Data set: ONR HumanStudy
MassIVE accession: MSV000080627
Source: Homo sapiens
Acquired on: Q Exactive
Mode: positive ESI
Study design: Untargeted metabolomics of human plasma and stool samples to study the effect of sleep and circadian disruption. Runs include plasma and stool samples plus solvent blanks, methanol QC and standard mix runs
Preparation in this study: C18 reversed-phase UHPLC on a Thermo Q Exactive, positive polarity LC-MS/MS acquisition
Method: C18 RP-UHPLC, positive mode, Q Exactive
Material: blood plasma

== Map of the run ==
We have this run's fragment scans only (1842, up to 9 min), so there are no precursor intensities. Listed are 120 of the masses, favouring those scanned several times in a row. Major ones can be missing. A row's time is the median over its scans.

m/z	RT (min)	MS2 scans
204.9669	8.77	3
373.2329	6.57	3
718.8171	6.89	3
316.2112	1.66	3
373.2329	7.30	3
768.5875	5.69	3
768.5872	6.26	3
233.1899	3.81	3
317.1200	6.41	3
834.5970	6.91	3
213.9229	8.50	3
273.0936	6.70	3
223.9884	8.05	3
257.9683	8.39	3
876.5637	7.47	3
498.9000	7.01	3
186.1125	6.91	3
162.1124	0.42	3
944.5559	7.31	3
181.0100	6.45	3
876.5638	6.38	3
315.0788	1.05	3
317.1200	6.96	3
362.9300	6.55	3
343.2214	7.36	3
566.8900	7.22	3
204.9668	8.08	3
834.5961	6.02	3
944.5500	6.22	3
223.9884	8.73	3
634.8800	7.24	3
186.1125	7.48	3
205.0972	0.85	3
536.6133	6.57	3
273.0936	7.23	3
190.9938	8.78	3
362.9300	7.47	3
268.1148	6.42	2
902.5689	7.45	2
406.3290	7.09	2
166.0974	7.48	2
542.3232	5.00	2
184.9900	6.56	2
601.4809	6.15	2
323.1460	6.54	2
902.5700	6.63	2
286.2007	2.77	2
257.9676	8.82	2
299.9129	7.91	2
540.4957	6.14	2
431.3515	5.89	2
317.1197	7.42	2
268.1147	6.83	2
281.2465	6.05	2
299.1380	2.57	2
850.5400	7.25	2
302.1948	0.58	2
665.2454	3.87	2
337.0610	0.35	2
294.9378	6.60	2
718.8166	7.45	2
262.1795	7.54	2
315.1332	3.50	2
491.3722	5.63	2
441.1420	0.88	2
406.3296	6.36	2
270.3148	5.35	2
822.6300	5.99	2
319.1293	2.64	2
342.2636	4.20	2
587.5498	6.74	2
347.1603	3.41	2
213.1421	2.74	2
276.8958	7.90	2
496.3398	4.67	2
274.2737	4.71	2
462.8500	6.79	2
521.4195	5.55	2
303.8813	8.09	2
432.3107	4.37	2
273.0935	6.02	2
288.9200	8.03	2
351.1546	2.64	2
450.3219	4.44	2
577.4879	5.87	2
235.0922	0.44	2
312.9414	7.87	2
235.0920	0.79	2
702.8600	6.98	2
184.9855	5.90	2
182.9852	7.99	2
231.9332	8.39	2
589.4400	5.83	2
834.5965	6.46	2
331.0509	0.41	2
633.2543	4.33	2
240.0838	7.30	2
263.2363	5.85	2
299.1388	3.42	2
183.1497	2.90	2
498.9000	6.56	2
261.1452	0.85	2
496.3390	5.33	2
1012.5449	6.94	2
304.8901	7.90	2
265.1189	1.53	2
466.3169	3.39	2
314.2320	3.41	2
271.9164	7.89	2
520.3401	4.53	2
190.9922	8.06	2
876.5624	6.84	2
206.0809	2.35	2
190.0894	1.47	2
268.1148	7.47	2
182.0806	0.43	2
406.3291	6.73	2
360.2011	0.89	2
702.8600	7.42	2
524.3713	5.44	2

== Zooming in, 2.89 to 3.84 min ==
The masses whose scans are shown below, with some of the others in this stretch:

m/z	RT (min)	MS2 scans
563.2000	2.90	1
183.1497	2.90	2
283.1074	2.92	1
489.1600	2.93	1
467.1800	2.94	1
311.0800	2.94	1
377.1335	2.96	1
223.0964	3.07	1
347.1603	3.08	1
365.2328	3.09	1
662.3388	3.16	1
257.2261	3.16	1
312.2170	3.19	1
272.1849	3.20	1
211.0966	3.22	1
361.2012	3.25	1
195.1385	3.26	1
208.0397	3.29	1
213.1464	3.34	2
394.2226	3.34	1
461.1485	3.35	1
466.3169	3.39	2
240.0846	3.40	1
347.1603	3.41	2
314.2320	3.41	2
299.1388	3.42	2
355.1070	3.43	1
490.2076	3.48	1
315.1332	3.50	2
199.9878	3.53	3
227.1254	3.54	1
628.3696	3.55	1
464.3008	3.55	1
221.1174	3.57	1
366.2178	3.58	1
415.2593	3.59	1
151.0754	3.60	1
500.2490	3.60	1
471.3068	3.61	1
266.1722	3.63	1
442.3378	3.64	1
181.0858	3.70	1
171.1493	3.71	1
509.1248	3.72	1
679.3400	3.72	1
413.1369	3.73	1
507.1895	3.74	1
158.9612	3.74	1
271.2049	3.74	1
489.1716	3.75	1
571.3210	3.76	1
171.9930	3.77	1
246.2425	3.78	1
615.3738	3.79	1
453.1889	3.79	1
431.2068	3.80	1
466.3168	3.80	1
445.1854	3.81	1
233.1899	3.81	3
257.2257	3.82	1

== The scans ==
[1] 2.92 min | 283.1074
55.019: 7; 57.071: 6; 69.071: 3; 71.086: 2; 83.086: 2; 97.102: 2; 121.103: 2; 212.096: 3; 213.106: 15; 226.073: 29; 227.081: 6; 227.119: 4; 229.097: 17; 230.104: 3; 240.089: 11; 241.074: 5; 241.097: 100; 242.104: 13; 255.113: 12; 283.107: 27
Composition C16H15N2O3+; not identified further. This ion alone may not settle the call. Confidence 0.91.
Annotated peaks: m/z 283.107 precursor; m/z 255.113 C15H15N2O2+ (loss of CO); m/z 242.104 C14H14N2O2+•; m/z 241.097 C14H13N2O2+ (loss of C2H2O); m/z 240.089 C14H12N2O2+•; m/z 229.097 C13H13N2O2+ (loss of C3H2O); m/z 227.081 C13H11N2O2+ (loss of C3H4O); m/z 226.073 C13H10N2O2+•; m/z 57.071 C4H9+; m/z 55.019 C3H3O+

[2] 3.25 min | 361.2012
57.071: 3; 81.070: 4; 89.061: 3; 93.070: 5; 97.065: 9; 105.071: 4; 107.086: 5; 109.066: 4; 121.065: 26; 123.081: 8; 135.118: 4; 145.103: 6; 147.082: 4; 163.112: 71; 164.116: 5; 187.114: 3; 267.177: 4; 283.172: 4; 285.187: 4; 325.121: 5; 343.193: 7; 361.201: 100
C21H28O5, [M+H]+: Cortisone or an isomer (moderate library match). CC12CCC(=O)C=C1CCC1C2C(=O)CC2(C)C1CCC2(O)C(=O)CO.
Annotated peaks: m/z 361.201 precursor; m/z 163.112 C11H15O+; m/z 135.118 C10H15+; m/z 123.081 C8H11O+; m/z 121.065 C8H9O+; m/z 107.086 C8H11+; m/z 105.071 C8H9+; m/z 97.065 C6H9O+; m/z 93.070 C7H9+; m/z 81.070 C6H9+

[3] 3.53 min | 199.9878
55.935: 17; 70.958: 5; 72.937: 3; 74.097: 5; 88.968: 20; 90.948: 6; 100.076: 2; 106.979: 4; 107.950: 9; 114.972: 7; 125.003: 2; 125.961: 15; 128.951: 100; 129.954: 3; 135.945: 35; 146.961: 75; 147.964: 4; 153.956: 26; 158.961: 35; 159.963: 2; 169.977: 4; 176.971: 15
Reads as inorganic or metal-containing ion. Confidence 0.80.

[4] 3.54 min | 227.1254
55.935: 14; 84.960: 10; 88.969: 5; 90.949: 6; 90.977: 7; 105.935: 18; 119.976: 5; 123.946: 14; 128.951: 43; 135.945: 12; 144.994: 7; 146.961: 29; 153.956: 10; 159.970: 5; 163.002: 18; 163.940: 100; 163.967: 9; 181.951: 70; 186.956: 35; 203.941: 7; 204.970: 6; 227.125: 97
Reads as inorganic or metal-containing ion. Confidence 0.80.

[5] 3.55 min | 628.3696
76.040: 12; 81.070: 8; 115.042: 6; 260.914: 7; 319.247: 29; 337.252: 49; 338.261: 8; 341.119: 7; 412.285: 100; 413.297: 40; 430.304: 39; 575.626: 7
Composition C32H54NO11+; not identified further. A better scan would help confirm this.

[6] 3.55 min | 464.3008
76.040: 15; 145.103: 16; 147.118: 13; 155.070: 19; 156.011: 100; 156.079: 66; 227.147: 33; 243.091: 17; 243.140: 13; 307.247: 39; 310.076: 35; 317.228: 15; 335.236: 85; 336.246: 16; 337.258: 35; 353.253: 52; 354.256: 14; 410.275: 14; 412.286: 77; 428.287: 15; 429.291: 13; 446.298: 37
Likely formula C26H41NO6 ([M+H]+, ion C26H42NO6+).

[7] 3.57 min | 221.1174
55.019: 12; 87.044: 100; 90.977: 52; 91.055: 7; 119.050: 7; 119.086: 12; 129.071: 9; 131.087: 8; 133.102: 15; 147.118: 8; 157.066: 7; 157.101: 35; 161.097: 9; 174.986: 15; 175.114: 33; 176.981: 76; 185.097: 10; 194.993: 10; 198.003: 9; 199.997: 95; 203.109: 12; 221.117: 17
Tentative composition C13H17O3+. This ion alone may not settle the call.

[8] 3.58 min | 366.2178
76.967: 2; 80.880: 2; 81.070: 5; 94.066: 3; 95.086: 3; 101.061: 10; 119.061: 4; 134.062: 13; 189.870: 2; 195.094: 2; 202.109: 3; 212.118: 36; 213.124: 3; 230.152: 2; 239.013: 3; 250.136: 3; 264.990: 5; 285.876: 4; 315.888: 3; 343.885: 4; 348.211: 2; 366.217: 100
Composition C22H28N3O2+; not identified further. A better scan would help confirm this. Confidence 0.90.
Annotated peaks: m/z 366.217 precursor; m/z 212.118 C13H14N3+; m/z 119.061 C7H7N2+; m/z 101.061 C5H9O2+; m/z 95.086 C7H11+; m/z 94.066 C6H8N+; m/z 81.070 C6H9+

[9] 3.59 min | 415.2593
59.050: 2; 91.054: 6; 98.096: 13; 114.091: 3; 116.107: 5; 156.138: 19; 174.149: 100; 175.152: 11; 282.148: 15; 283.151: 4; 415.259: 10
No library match. Ranked ion formulas (unconfirmed): C24H35N2O4+, score 0.63. If right, neutral C24H34N2O4, [M+H]+. If C24H35N2O4+: fragment formulas: 282.148 C18H20NO2+, 174.149 C9H20NO2+, 156.138 C9H18NO+, 116.107 C6H14NO+, 98.096 C6H12N+, 91.054 C7H7+.

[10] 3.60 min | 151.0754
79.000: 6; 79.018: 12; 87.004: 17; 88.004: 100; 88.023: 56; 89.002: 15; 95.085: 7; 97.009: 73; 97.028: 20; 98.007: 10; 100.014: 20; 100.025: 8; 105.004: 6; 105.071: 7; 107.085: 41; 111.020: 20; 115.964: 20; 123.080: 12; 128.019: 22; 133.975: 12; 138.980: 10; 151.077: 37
Composition C9H11O2+; not identified further. A better scan would help confirm this. Some main peaks are unassigned, so the spectrum may be mixed.

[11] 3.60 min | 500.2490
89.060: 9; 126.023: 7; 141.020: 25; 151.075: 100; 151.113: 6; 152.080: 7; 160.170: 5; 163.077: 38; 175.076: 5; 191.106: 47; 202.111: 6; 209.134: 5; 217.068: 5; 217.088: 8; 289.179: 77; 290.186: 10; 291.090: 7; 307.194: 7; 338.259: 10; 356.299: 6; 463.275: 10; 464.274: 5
Composition C24H38NO10+; not identified further. Confidence 0.99.
Annotated peaks: m/z 290.186 C18H26O3+•; m/z 289.179 C18H25O3+; m/z 191.106 C12H15O2+; m/z 160.170 C9H22NO+; m/z 151.075 C9H11O2+; m/z 89.060 C4H9O2+

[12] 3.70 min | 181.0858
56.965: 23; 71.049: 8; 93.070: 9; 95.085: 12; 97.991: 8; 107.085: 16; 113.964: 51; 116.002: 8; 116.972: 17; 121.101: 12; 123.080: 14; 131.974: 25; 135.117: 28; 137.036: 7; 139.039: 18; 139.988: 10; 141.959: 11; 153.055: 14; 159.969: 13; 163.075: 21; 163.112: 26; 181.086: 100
Composition C10H13O3+; not identified further.

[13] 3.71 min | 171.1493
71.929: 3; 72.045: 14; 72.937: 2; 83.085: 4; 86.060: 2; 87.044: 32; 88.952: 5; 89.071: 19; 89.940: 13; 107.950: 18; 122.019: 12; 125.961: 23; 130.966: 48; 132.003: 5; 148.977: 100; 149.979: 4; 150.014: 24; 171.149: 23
Tentative composition C9H19N2O+. Some main peaks are unassigned, so the spectrum may be mixed.

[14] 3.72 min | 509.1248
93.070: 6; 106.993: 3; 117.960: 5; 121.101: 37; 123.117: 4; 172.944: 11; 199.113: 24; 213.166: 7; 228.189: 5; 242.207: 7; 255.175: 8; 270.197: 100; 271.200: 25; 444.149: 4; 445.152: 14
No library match. Formula: undetermined. Low-mass fragments fit 121.101 C9H13+, 93.070 C7H9+.

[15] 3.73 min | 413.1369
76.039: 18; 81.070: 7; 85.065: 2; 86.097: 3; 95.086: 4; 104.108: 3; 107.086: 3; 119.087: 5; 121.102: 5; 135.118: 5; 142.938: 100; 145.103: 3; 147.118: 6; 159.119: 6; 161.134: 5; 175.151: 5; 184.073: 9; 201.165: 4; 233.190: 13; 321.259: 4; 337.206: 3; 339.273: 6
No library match. Formula: undetermined. Low-mass fragments fit 81.070 C6H9+, 76.039 C2H6NO2+.

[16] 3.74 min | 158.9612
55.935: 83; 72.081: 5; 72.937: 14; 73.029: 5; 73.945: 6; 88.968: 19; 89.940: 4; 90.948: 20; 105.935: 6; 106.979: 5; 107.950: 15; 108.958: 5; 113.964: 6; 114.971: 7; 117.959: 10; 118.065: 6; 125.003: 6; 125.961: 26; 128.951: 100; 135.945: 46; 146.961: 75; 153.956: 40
Reads as inorganic or metal-containing ion. Confidence 0.80.

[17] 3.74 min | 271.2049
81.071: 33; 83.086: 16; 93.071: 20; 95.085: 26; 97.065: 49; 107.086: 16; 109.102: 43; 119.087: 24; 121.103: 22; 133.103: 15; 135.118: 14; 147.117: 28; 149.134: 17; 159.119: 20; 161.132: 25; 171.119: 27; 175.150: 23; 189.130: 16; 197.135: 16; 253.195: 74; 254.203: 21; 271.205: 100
Composition C19H27O+; not identified further. A better scan would help confirm this. Confidence 0.96.
Annotated peaks: m/z 271.205 precursor; m/z 254.203 C19H26+•; m/z 253.195 C19H25+ (loss of H2O); m/z 161.132 C12H17+; m/z 147.117 C11H15+; m/z 107.086 C8H11+; m/z 97.065 C6H9O+; m/z 95.085 C7H11+; m/z 93.071 C7H9+; m/z 83.086 C6H11+; m/z 81.071 C6H9+

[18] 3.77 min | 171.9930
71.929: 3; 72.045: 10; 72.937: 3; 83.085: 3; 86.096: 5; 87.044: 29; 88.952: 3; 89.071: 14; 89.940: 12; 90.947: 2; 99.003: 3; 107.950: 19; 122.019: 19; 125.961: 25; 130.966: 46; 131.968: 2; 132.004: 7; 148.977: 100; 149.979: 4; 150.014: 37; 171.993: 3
Reads as inorganic or metal-containing ion. Confidence 0.80.

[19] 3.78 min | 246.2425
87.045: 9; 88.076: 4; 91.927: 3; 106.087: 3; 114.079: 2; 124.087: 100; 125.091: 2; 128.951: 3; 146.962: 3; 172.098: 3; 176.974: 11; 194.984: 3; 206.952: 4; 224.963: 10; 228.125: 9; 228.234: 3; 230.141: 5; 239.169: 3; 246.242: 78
Tentative composition C14H32NO2+.

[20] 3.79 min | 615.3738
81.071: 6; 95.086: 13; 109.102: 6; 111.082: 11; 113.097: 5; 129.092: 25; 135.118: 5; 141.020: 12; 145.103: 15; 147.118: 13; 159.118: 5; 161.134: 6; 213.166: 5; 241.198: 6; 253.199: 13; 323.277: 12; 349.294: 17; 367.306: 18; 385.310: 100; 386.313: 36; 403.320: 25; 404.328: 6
Composition C32H55O11+; not identified further. This ion alone may not settle the call.

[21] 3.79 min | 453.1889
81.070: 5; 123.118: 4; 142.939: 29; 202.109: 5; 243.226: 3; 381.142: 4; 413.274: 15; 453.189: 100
Tentative composition C24H30NaO7+. This ion alone may not settle the call.

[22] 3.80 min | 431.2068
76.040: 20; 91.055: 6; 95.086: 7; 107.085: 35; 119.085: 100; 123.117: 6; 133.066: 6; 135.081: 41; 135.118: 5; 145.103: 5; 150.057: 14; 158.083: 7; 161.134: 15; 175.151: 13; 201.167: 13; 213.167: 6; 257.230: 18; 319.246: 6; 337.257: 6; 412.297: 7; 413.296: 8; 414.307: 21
Composition C24H31O7+; not identified further. A better scan would help confirm this. Confidence 0.94.
Annotated peaks: m/z 135.081 C9H11O+; m/z 123.117 C9H15+; m/z 119.085 C9H11+; m/z 107.085 C8H11+; m/z 95.086 C7H11+; m/z 91.055 C7H7+

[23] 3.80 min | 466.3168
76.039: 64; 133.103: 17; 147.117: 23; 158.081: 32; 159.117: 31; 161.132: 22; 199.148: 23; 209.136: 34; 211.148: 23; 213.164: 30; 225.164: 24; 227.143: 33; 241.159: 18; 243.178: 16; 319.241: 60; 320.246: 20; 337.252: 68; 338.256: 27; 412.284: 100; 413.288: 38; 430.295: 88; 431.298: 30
[M+H]+ of C26H43NO6; best candidate, uncertain: glycohyocholic acid, CC(CCC(=O)NCC(=O)O)C1CCC2C3C(O)C(O)C4CC(O)CCC4(C)C3CCC12C. Confidence 0.66.
Annotated peaks: m/z 430.295 C26H40NO4+ (loss of 2 H2O); m/z 412.284 C26H38NO3+ (loss of 3 H2O); m/z 337.252 C24H33O+; m/z 319.241 C24H31+; m/z 241.159 C17H21O+; m/z 227.143 C16H19O+; m/z 225.164 C17H21+; m/z 213.164 C16H21+; m/z 211.148 C16H19+; m/z 199.148 C15H19+; m/z 161.132 C12H17+; m/z 159.117 C12H15+; m/z 158.081 C7H12NO3+; m/z 147.117 C11H15+; m/z 76.039 C2H6NO2+
Structure candidates for C26H43NO6 [M+H]+, most likely first: glycohyocholic acid, CC(CCC(=O)NCC(=O)O)C1CCC2C3C(O)C(O)C4CC(O)CCC4(C)C3CCC12C (0.66); none of these (0.34)

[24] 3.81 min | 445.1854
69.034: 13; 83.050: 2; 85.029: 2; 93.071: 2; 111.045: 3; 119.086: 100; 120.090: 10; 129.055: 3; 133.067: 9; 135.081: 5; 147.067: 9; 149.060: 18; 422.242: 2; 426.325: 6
Likely formula C24H28O8 ([M+H]+, ion C24H29O8+). Confidence 0.75.
Annotated peaks: m/z 149.060 C9H9O2+; m/z 135.081 C9H11O+; m/z 119.086 C9H11+; m/z 69.034 C4H5O+

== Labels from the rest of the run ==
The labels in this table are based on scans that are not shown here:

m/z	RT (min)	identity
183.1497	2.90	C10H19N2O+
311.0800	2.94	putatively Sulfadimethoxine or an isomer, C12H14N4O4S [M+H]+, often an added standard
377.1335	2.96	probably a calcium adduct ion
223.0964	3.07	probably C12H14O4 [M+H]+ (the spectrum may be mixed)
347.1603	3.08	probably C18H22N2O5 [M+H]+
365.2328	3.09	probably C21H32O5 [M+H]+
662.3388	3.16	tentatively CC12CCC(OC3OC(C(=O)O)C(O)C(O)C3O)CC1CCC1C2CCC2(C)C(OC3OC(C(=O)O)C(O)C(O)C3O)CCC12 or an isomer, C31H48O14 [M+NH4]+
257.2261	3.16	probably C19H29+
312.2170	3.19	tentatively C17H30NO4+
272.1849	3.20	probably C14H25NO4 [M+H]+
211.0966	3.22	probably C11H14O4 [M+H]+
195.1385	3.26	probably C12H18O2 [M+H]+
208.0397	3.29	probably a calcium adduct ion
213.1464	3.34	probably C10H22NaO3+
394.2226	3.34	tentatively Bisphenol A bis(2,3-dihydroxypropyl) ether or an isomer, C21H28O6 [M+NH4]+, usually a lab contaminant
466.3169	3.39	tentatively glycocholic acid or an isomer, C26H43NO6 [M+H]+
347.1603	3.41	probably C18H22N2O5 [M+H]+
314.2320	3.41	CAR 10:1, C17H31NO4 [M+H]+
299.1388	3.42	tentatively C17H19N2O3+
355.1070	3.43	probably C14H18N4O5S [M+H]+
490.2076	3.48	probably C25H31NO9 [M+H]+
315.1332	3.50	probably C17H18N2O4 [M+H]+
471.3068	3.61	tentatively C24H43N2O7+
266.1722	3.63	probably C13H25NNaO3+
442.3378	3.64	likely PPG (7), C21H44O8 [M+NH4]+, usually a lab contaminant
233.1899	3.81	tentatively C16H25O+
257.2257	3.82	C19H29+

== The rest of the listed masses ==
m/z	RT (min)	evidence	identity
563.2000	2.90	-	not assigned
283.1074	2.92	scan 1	probably C16H15N2O3+
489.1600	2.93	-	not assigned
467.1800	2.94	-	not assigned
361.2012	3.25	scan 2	tentatively Cortisone or an isomer, C21H28O5 [M+H]+
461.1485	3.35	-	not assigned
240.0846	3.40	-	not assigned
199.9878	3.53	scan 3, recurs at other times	probably an inorganic or metal-containing ion (perhaps background, or a peak's tail)
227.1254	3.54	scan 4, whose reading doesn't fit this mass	not assigned
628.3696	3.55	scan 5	probably C32H54NO11+
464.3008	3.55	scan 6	probably C26H41NO6 [M+H]+
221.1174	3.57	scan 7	tentatively C13H17O3+
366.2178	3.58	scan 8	probably C22H28N3O2+
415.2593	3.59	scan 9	not assigned
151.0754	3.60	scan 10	probably C9H11O2+ (the spectrum may be mixed)
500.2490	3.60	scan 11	C24H38NO10+
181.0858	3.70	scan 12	probably C10H13O3+
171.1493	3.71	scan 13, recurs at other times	tentatively C9H19N2O+ (the spectrum may be mixed) (perhaps background, or a peak's tail)
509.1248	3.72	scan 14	not assigned
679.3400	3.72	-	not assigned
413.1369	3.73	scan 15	not assigned
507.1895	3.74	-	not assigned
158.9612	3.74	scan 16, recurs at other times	probably an inorganic or metal-containing ion (perhaps background, or a peak's tail)
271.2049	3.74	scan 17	probably C19H27O+
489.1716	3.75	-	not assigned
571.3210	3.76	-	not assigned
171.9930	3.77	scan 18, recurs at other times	probably an inorganic or metal-containing ion (perhaps background, or a peak's tail)
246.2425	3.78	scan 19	tentatively C14H32NO2+
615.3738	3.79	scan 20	probably C32H55O11+
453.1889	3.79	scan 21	tentatively C24H30NaO7+
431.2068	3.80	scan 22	probably C24H31O7+
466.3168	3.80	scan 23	tentatively glycohyocholic acid, C26H43NO6 [M+H]+
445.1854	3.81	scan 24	probably C24H28O8 [M+H]+